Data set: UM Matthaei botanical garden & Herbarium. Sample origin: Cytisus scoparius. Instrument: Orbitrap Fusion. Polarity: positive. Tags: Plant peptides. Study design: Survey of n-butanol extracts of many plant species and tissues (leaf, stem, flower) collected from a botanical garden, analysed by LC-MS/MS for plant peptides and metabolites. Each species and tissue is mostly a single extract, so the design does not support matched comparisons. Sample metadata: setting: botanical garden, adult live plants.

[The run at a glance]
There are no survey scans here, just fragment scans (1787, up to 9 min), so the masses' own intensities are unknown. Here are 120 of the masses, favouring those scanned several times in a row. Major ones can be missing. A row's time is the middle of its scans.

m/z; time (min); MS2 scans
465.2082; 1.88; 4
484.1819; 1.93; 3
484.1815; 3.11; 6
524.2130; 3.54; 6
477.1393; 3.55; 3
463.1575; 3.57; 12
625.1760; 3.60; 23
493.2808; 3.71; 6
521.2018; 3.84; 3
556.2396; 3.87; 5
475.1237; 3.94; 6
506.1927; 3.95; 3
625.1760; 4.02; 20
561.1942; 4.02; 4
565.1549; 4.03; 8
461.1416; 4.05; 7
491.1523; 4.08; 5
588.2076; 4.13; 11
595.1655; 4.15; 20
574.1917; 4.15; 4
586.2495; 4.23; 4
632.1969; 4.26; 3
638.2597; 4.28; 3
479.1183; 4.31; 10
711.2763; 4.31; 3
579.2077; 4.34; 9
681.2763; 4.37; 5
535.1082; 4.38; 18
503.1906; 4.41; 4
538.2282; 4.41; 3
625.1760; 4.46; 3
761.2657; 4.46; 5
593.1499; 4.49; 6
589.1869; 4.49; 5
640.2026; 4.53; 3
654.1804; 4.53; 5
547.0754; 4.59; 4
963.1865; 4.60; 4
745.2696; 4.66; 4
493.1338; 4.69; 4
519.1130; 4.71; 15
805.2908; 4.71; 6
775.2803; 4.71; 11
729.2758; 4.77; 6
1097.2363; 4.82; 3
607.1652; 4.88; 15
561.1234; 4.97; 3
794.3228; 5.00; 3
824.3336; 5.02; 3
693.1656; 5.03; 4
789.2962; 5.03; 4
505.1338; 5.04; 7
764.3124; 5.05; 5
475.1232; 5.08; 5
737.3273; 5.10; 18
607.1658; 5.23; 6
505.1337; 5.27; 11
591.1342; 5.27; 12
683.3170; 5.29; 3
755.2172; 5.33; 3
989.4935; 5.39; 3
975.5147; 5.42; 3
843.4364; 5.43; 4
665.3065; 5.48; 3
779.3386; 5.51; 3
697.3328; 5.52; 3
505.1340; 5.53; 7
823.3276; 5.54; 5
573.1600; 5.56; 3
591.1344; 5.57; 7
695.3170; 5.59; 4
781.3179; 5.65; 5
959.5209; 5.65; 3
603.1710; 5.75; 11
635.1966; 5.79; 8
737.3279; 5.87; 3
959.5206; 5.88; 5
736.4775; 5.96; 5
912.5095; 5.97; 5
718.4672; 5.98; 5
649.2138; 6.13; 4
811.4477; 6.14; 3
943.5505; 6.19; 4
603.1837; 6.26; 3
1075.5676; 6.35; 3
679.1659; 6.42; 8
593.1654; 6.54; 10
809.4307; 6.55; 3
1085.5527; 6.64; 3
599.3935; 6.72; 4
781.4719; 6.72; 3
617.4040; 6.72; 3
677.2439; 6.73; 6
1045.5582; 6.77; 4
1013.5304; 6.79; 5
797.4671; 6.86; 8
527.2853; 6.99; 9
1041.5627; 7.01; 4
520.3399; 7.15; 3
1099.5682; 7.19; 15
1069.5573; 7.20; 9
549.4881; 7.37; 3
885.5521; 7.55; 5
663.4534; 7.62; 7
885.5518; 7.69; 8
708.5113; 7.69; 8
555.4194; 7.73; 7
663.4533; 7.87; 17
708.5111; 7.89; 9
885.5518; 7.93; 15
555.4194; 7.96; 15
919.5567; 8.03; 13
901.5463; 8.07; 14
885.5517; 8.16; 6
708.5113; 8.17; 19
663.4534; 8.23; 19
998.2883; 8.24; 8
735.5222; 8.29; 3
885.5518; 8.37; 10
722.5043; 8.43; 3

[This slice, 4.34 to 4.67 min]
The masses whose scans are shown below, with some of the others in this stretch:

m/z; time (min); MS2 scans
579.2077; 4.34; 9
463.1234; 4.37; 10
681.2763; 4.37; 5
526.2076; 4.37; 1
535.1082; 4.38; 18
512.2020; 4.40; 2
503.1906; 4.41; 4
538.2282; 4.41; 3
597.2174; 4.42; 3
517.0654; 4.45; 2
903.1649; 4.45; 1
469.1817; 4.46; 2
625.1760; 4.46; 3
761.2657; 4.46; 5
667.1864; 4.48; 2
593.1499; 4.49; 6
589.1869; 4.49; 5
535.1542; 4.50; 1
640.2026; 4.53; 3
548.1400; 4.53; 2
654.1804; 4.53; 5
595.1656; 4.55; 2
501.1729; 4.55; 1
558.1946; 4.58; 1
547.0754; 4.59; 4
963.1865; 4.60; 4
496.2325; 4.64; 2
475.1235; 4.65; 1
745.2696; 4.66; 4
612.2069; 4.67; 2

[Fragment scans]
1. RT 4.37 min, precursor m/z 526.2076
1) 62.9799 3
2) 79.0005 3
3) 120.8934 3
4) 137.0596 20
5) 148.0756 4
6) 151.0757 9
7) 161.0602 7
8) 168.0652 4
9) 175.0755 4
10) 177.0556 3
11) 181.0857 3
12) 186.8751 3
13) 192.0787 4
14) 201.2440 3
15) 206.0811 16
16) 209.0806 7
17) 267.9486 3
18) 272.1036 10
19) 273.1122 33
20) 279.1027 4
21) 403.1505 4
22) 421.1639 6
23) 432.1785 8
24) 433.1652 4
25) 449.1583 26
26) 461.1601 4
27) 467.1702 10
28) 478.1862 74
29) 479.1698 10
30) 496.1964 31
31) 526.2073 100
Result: Formula candidates: C28H32NO9+, score 0.75. If C28H32NO9+: fragment formulas: 496.1964 C27H30NO8+, 479.1698 C27H27O8+, 478.1862 C27H28NO7+, 467.1702 C26H27O8+, 461.1601 C27H25O7+, 449.1583 C26H25O7+, 433.1652 C26H25O6+, 421.1639 C25H25O6+, 279.1027 C18H15O3+, 273.1122 C16H17O4+, 209.0806 C11H13O4+, 206.0811 C11H12NO3+, 181.0857 C10H13O3+, 175.0755 C11H11O2+, 168.0652 C8H10NO3+, 161.0602 C10H9O2+, 151.0757 C9H11O2+, 148.0756 C9H10NO+, 137.0596 C8H9O2+. Precursor loses CH2O to 496.1964.

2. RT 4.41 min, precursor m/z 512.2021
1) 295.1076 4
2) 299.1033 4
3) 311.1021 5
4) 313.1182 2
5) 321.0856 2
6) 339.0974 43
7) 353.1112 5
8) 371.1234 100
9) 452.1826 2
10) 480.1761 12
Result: Formula candidates: C26H30N3O8+, score 0.34. Precursor loses CH4O to 480.1761.

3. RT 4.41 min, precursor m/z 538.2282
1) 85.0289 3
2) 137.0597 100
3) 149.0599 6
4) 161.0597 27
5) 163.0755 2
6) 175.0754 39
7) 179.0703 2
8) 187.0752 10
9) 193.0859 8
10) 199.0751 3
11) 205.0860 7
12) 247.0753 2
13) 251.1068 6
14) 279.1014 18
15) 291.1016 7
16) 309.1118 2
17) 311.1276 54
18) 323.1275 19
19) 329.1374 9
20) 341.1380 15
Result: [M+NH4]+ of C26H32O11; a weak lead is COc1cc(C2Oc3c(OC)cc(C=CCO)cc3C2COC2OC(CO)C(O)C(O)C2O)ccc1O or something close to it. (p = 0.51). Class: 2-arylbenzofuran flavonoids.
Peak formulas, by exact mass: 137.0597 C8H9O2+ | 149.0599 C9H9O2+ | 161.0597 C10H9O2+ | 175.0754 C11H11O2+ | 187.0752 C12H11O2+ | 193.0859 C11H13O3+ | 205.0860 C12H13O3+ | 251.1068 C17H15O2+ | 279.1014 C18H15O3+ | 291.1016 C19H15O3+ | 311.1276 C19H19O4+ | 329.1374 C19H21O5+ | 341.1380 C20H21O5+ loss of C6H15NO6

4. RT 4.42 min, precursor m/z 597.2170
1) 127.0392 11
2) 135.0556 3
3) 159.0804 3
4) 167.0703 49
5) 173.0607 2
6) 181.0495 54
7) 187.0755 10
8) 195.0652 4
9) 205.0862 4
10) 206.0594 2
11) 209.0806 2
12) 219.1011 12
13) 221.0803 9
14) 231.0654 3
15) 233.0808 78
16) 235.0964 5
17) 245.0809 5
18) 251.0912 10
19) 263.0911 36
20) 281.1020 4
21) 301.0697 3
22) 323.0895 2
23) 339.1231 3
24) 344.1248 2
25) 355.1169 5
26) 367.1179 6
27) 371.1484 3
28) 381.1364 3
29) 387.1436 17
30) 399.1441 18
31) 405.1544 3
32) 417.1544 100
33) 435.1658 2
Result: [M+H]+ of C28H36O14; a weak lead is COc1cc(C(=O)C2COC(c3cc(OC)c(OC4OC(CO)C(O)C(O)C4O)c(OC)c3)C2CO)cc(OC)c1O or something close to it. (p = 0.52). Class: Lignan glycosides.
Peak formulas, by exact mass: 127.0392 C6H7O3+ | 167.0703 C9H11O3+ | 181.0495 C9H9O4+ | 187.0755 C12H11O2+ | 195.0652 C10H11O4+ | 219.1011 C13H15O3+ | 221.0803 C12H13O4+ | 233.0808 C13H13O4+ | 235.0964 C13H15O4+ | 245.0809 C14H13O4+ | 251.0912 C13H15O5+ | 263.0911 C14H15O5+ | 355.1169 C20H19O6+ | 387.1436 C21H23O7+ | 399.1441 C22H23O7+ loss of C6H14O7 | 417.1544 C22H25O8+ loss of C6H12O6

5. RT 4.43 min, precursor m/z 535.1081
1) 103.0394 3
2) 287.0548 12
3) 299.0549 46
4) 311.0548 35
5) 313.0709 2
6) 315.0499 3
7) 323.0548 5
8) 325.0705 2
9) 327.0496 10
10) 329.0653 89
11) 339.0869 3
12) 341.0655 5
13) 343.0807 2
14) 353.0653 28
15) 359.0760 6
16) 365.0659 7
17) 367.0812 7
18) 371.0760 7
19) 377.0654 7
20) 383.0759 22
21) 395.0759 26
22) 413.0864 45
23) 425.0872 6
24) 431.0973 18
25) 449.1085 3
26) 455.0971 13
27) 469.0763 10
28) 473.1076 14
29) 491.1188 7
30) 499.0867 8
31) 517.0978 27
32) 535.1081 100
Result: [M+H]+ of C24H22O14; a weak lead is O=C(O)CC(=O)OC1C(c2c(O)cc(O)c3c(=O)cc(-c4ccc(O)c(O)c4)oc23)OC(CO)C(O)C1O or something close to it. (p = 0.51). Class: Flavonoids.
Chance of each structure for C24H22O14 [M+H]+: O=C(O)CC(=O)OC1C(c2c(O)cc(O)c3c(=O)cc(-c4ccc(O)c(O)c4)oc23)OC(CO)C(O)C1O: 35% | O=C(O)CC(=O)OCC1OC(c2c(O)cc3oc(-c4ccc(O)c(O)c4)cc(=O)c3c2O)C(O)C(O)C1O: 10% | O=C(O)CC(=O)OC1C(c2c(O)cc3oc(-c4ccc(O)c(O)c4)cc(=O)c3c2O)OC(CO)C(O)C1O (in silico): 3% | not listed: 52%
Peak formulas, by exact mass: 287.0548 C15H11O6+ | 299.0549 C16H11O6+ | 311.0548 C17H11O6+ | 323.0548 C18H11O6+ | 327.0496 C17H11O7+ | 329.0653 C17H13O7+ | 341.0655 C18H13O7+ loss of C6H10O7 | 353.0653 C19H13O7+ loss of C5H10O7 | 359.0760 C18H15O8+ loss of C6H8O6 | 365.0659 C20H13O7+ loss of C4H10O7 | 367.0812 C20H15O7+ loss of C4H8O7 | 371.0760 C19H15O8+ loss of C5H8O6 | 377.0654 C21H13O7+ | 383.0759 C20H15O8+ loss of C4H8O6 | 395.0759 C21H15O8+ loss of C3H8O6 | 413.0864 C21H17O9+ loss of C3H6O5 | 425.0872 C22H17O9+ loss of C2H6O5 | 431.0973 C21H19O10+ loss of C3H4O4 | 455.0971 C23H19O10+ loss of CH4O4 | 469.0763 C23H17O11+ | 473.1076 C23H21O11+ loss of CH2O3 | 491.1188 C23H23O12+ loss of CO2 | 499.0867 C24H19O12+ loss of 2 H2O | 517.0978 C24H21O13+ loss of H2O | 535.1081 C24H23O14+ precursor

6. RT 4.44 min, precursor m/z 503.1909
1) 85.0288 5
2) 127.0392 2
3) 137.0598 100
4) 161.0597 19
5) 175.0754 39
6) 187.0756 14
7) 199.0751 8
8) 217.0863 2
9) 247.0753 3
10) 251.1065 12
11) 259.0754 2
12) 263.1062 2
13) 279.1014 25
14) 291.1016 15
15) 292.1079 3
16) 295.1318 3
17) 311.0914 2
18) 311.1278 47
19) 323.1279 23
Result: Appears at about the same time as scan 3, and the two masses fit one molecule, C26H32O11, as [M+NH4]+ there and [M+H-H2O]+ here. The ion is then C26H31O10+.
Peak formulas, by exact mass: 85.0288 C4H5O2+ | 137.0598 C8H9O2+ | 161.0597 C10H9O2+ | 175.0754 C11H11O2+ | 187.0756 C12H11O2+ | 199.0751 C13H11O2+ | 251.1065 C17H15O2+ | 279.1014 C18H15O3+ | 291.1016 C19H15O3+ | 311.1278 C19H19O4+ loss of C7H12O6 | 323.1279 C20H19O4+ loss of C6H12O6

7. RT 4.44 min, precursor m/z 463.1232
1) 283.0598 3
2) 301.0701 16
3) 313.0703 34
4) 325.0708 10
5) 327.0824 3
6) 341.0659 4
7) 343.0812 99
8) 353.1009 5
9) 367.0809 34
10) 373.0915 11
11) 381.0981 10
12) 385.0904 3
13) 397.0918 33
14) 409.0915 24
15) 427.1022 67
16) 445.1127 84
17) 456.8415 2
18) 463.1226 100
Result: Composition C22H23O11+; not identified further. (p = 1.00). Class: Flavonoids.
Peak formulas, by exact mass: 301.0701 C16H13O6+ loss of C6H10O5 | 313.0703 C17H13O6+ loss of C5H10O5 | 325.0708 C18H13O6+ loss of C4H10O5 | 343.0812 C18H15O7+ loss of C4H8O4 | 353.1009 C20H17O6+ loss of C2H6O5 | 367.0809 C20H15O7+ | 373.0915 C19H17O8+ loss of C3H6O3 | 381.0981 C21H17O7+ | 397.0918 C21H17O8+ | 409.0915 C22H17O8+ loss of 3 H2O | 427.1022 C22H19O9+ loss of 2 H2O | 445.1127 C22H21O10+ loss of H2O | 463.1226 C22H23O11+ precursor

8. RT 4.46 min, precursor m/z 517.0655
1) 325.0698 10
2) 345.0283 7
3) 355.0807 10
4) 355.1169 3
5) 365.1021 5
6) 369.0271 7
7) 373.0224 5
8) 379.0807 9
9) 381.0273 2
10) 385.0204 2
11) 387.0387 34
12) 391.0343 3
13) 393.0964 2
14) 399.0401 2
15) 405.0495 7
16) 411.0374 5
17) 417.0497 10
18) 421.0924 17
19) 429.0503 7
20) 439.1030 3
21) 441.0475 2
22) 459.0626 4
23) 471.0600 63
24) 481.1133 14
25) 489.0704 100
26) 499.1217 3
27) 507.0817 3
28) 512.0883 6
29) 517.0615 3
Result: Formula candidates: C21H17N4O10S+, score 0.12. Precursor loses CO to 489.0704, CH2O2 to 471.0600.

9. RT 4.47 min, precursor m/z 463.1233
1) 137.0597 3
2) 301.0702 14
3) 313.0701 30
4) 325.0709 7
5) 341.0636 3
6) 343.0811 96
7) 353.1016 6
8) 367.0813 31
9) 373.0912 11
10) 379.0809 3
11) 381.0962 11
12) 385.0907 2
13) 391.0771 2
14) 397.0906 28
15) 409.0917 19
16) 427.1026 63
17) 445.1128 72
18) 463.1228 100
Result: Composition C22H23O11+; not identified further. (p = 1.00). Class: Flavonoids.
Peak formulas, by exact mass: 301.0702 C16H13O6+ loss of C6H10O5 | 313.0701 C17H13O6+ loss of C5H10O5 | 325.0709 C18H13O6+ loss of C4H10O5 | 343.0811 C18H15O7+ loss of C4H8O4 | 353.1016 C20H17O6+ loss of C2H6O5 | 367.0813 C20H15O7+ | 373.0912 C19H17O8+ loss of C3H6O3 | 381.0962 C21H17O7+ | 397.0906 C21H17O8+ | 409.0917 C22H17O8+ loss of 3 H2O | 427.1026 C22H19O9+ loss of 2 H2O | 445.1128 C22H21O10+ loss of H2O | 463.1228 C22H23O11+ precursor

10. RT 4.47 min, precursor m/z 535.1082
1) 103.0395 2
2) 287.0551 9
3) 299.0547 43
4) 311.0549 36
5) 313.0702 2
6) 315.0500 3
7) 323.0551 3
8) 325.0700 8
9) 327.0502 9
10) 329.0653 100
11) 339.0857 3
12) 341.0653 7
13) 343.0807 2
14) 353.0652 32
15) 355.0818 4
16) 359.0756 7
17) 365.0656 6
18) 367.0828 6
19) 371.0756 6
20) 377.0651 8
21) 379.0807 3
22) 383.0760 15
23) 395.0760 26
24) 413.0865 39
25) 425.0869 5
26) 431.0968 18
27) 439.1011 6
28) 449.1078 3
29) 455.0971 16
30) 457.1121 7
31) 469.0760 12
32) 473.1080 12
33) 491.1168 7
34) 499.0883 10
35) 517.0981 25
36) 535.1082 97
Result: Composition C24H23O14+; not identified further. (p = 1.00).
Peak formulas, by exact mass: 287.0551 C15H11O6+ | 299.0547 C16H11O6+ | 311.0549 C17H11O6+ | 325.0700 C18H13O6+ | 327.0502 C17H11O7+ | 329.0653 C17H13O7+ | 341.0653 C18H13O7+ loss of C6H10O7 | 353.0652 C19H13O7+ loss of C5H10O7 | 359.0756 C18H15O8+ loss of C6H8O6 | 365.0656 C20H13O7+ loss of C4H10O7 | 367.0828 C20H15O7+ loss of C4H8O7 | 371.0756 C19H15O8+ loss of C5H8O6 | 377.0651 C21H13O7+ | 383.0760 C20H15O8+ loss of C4H8O6 | 395.0760 C21H15O8+ loss of C3H8O6 | 413.0865 C21H17O9+ loss of C3H6O5 | 425.0869 C22H17O9+ loss of C2H6O5 | 431.0968 C21H19O10+ loss of C3H4O4 | 439.1011 C23H19O9+ loss of CH4O5 | 455.0971 C23H19O10+ loss of CH4O4 | 457.1121 C23H21O10+ loss of CH2O4 | 469.0760 C23H17O11+ | 473.1080 C23H21O11+ loss of CH2O3 | 491.1168 C23H23O12+ loss of CO2 | 499.0883 C24H19O12+ loss of 2 H2O | 517.0981 C24H21O13+ loss of H2O | 535.1082 C24H23O14+ precursor

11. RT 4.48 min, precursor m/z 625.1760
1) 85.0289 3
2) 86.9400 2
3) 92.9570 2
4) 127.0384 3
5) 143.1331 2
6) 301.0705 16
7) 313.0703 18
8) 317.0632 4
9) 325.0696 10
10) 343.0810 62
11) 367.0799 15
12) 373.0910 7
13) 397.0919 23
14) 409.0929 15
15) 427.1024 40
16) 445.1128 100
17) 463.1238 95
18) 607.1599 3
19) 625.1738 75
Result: Composition C28H33O16+; not identified further. (p = 1.00).
Peak formulas, by exact mass: 301.0705 C16H13O6+ | 313.0703 C17H13O6+ | 325.0696 C18H13O6+ | 343.0810 C18H15O7+ | 367.0799 C20H15O7+ | 373.0910 C19H17O8+ | 397.0919 C21H17O8+ | 427.1024 C22H19O9+ loss of C6H14O7 | 445.1128 C22H21O10+ loss of C6H12O6 | 463.1238 C22H23O11+ loss of C6H10O5 | 625.1738 C28H33O16+ precursor

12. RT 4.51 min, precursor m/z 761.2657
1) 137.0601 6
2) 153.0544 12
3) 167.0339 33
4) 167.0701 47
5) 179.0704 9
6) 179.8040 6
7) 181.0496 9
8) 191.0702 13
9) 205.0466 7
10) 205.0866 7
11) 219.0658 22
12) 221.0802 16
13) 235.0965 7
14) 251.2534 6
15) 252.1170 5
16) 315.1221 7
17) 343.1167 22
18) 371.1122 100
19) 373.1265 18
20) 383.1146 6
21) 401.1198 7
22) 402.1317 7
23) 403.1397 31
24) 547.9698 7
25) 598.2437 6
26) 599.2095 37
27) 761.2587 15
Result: Tentative composition C37H45O17+. (p = 0.51).
Peak formulas, by exact mass: 137.0601 C8H9O2+ | 153.0544 C8H9O3+ | 167.0339 C8H7O4+ | 167.0701 C9H11O3+ | 179.0704 C10H11O3+ | 181.0496 C9H9O4+ | 191.0702 C11H11O3+ | 205.0866 C12H13O3+ | 219.0658 C12H11O4+ | 221.0802 C12H13O4+ | 235.0965 C13H15O4+ | 315.1221 C18H19O5+ | 343.1167 C19H19O6+ | 371.1122 C20H19O7+ | 373.1265 C20H21O7+ | 403.1397 C21H23O8+ | 599.2095 C31H35O12+ loss of C6H10O5 | 761.2587 C37H45O17+ precursor

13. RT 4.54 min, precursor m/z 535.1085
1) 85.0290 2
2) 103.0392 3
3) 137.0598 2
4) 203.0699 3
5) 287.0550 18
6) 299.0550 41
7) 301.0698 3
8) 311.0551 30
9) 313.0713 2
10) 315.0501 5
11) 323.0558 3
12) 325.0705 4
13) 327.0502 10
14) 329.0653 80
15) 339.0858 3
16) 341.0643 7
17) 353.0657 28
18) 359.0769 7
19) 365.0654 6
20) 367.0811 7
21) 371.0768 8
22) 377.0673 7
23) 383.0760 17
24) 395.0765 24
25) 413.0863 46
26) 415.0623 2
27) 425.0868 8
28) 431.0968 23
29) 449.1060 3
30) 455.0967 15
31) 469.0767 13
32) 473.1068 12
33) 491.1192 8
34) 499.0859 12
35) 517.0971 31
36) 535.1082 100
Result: [M+H]+ of C24H22O14; a weak lead is O=C(O)CC(=O)OC1C(c2c(O)cc(O)c3c(=O)cc(-c4ccc(O)c(O)c4)oc23)OC(CO)C(O)C1O or something close to it. (p = 0.51). Class: Flavonoids.
Chance of each structure for C24H22O14 [M+H]+: O=C(O)CC(=O)OC1C(c2c(O)cc(O)c3c(=O)cc(-c4ccc(O)c(O)c4)oc23)OC(CO)C(O)C1O: 35% | O=C(O)CC(=O)OCC1OC(c2c(O)cc3oc(-c4ccc(O)c(O)c4)cc(=O)c3c2O)C(O)C(O)C1O: 10% | O=C(O)CC(=O)OC1C(c2c(O)cc3oc(-c4ccc(O)c(O)c4)cc(=O)c3c2O)OC(CO)C(O)C1O (in silico): 3% | not listed: 52%
Peak formulas, by exact mass: 103.0392 C4H7O3+ | 287.0550 C15H11O6+ | 299.0550 C16H11O6+ | 311.0551 C17H11O6+ | 315.0501 C16H11O7+ | 323.0558 C18H11O6+ | 325.0705 C18H13O6+ | 327.0502 C17H11O7+ | 329.0653 C17H13O7+ | 341.0643 C18H13O7+ loss of C6H10O7 | 353.0657 C19H13O7+ loss of C5H10O7 | 359.0769 C18H15O8+ loss of C6H8O6 | 365.0654 C20H13O7+ loss of C4H10O7 | 367.0811 C20H15O7+ loss of C4H8O7 | 371.0768 C19H15O8+ loss of C5H8O6 | 377.0673 C21H13O7+ | 383.0760 C20H15O8+ loss of C4H8O6 | 395.0765 C21H15O8+ loss of C3H8O6 | 413.0863 C21H17O9+ loss of C3H6O5 | 425.0868 C22H17O9+ loss of C2H6O5 | 431.0968 C21H19O10+ loss of C3H4O4 | 455.0967 C23H19O10+ loss of CH4O4 | 469.0767 C23H17O11+ | 473.1068 C23H21O11+ loss of CH2O3 | 491.1192 C23H23O12+ loss of CO2 | 499.0859 C24H19O12+ loss of 2 H2O | 517.0971 C24H21O13+ loss of H2O | 535.1082 C24H23O14+ precursor

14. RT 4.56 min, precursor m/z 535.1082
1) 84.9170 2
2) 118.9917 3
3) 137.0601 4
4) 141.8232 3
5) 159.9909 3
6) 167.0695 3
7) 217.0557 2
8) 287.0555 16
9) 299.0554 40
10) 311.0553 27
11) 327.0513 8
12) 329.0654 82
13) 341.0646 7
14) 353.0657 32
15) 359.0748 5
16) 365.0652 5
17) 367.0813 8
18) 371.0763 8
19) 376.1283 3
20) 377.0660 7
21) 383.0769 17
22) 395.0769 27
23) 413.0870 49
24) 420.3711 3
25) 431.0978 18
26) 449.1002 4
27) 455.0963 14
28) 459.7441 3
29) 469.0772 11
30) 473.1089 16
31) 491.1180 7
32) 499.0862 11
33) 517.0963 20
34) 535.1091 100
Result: [M+H]+ of C24H22O14; a weak lead is O=C(O)CC(=O)OC1C(c2c(O)cc(O)c3c(=O)cc(-c4ccc(O)c(O)c4)oc23)OC(CO)C(O)C1O or something close to it. (p = 0.51).
Chance of each structure for C24H22O14 [M+H]+: O=C(O)CC(=O)OC1C(c2c(O)cc(O)c3c(=O)cc(-c4ccc(O)c(O)c4)oc23)OC(CO)C(O)C1O: 35% | O=C(O)CC(=O)OCC1OC(c2c(O)cc3oc(-c4ccc(O)c(O)c4)cc(=O)c3c2O)C(O)C(O)C1O: 10% | O=C(O)CC(=O)OC1C(c2c(O)cc3oc(-c4ccc(O)c(O)c4)cc(=O)c3c2O)OC(CO)C(O)C1O (in silico): 3% | not listed: 52%
Peak formulas, by exact mass: 137.0601 C8H9O2+ | 287.0555 C15H11O6+ | 299.0554 C16H11O6+ | 311.0553 C17H11O6+ | 327.0513 C17H11O7+ | 329.0654 C17H13O7+ | 341.0646 C18H13O7+ loss of C6H10O7 | 353.0657 C19H13O7+ loss of C5H10O7 | 359.0748 C18H15O8+ loss of C6H8O6 | 365.0652 C20H13O7+ loss of C4H10O7 | 367.0813 C20H15O7+ loss of C4H8O7 | 371.0763 C19H15O8+ loss of C5H8O6 | 377.0660 C21H13O7+ | 383.0769 C20H15O8+ loss of C4H8O6 | 395.0769 C21H15O8+ loss of C3H8O6 | 413.0870 C21H17O9+ loss of C3H6O5 | 431.0978 C21H19O10+ loss of C3H4O4 | 455.0963 C23H19O10+ loss of CH4O4 | 469.0772 C23H17O11+ | 473.1089 C23H21O11+ loss of CH2O3 | 491.1180 C23H23O12+ loss of CO2 | 499.0862 C24H19O12+ loss of 2 H2O | 517.0963 C24H21O13+ loss of H2O | 535.1091 C24H23O14+ precursor

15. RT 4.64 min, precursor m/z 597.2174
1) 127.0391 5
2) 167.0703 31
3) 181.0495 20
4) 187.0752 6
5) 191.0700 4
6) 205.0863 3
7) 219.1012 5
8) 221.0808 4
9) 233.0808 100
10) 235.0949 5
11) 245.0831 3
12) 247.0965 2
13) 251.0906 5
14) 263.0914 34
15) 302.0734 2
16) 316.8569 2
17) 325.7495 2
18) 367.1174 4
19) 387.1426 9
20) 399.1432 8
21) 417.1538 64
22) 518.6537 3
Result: [M+H]+ of C28H36O14; a weak lead is COc1cc(C(=O)C2COC(c3cc(OC)c(OC4OC(CO)C(O)C(O)C4O)c(OC)c3)C2CO)cc(OC)c1O or something close to it. (p = 0.52). Class: Lignan glycosides.
Peak formulas, by exact mass: 127.0391 C6H7O3+ | 167.0703 C9H11O3+ | 181.0495 C9H9O4+ | 187.0752 C12H11O2+ | 219.1012 C13H15O3+ | 233.0808 C13H13O4+ | 251.0906 C13H15O5+ | 263.0914 C14H15O5+ | 387.1426 C21H23O7+ | 399.1432 C22H23O7+ loss of C6H14O7 | 417.1538 C22H25O8+ loss of C6H12O6

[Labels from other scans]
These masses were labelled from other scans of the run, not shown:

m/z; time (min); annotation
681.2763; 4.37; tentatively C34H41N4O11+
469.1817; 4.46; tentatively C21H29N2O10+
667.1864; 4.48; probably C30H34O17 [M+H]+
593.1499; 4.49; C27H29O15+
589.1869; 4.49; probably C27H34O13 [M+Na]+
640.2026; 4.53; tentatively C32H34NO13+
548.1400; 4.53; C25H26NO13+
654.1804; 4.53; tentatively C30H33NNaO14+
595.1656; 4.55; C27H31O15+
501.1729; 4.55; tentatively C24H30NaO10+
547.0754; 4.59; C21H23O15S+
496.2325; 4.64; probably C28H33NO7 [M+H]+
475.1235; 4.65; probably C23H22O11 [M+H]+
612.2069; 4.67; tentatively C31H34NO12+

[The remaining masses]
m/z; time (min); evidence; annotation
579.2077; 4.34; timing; probably [M+H-H2O]+ of the molecule that gives 597.2174 (C28H36O14)
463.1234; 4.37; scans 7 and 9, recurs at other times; C22H23O11+ (perhaps background, or a peak's tail)
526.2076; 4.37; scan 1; unassigned
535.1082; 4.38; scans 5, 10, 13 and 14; tentatively O=C(O)CC(=O)OC1C(c2c(O)cc(O)c3c(=O)cc(-c4ccc(O)c(O)c4)oc23)OC(CO)C(O)C1O or an isomer, C24H22O14 [M+H]+
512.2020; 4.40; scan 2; unassigned
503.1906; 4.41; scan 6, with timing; probably [M+H-H2O]+ of the molecule that gives 538.2282 (C26H32O11)
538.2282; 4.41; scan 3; tentatively COc1cc(C2Oc3c(OC)cc(C=CCO)cc3C2COC2OC(CO)C(O)C(O)C2O)ccc1O or an isomer, C26H32O11 [M+NH4]+
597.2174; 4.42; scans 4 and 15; tentatively COc1cc(C(=O)C2COC(c3cc(OC)c(OC4OC(CO)C(O)C(O)C4O)c(OC)c3)C2CO)cc(OC)c1O or an isomer, C28H36O14 [M+H]+
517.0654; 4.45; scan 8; unassigned
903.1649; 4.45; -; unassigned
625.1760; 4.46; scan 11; C28H33O16+
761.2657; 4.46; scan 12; tentatively C37H45O17+
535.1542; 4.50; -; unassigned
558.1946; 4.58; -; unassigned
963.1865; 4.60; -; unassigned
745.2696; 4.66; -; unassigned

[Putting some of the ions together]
- At 4.41 min, 2 masses probably come from one molecule, tentatively COc1cc(C2Oc3c(OC)cc(C=CCO)cc3C2COC2OC(CO)C(O)C(O)C2O)ccc1O or an isomer (C26H32O11): 538.2282 [M+NH4]+ and 503.1906 [M+H-H2O]+.
- At 4.42 min, 2 masses probably come from one molecule, tentatively COc1cc(C(=O)C2COC(c3cc(OC)c(OC4OC(CO)C(O)C(O)C4O)c(OC)c3)C2CO)cc(OC)c1O or an isomer (C28H36O14): 597.2174 [M+H]+ and 579.2077 [M+H-H2O]+.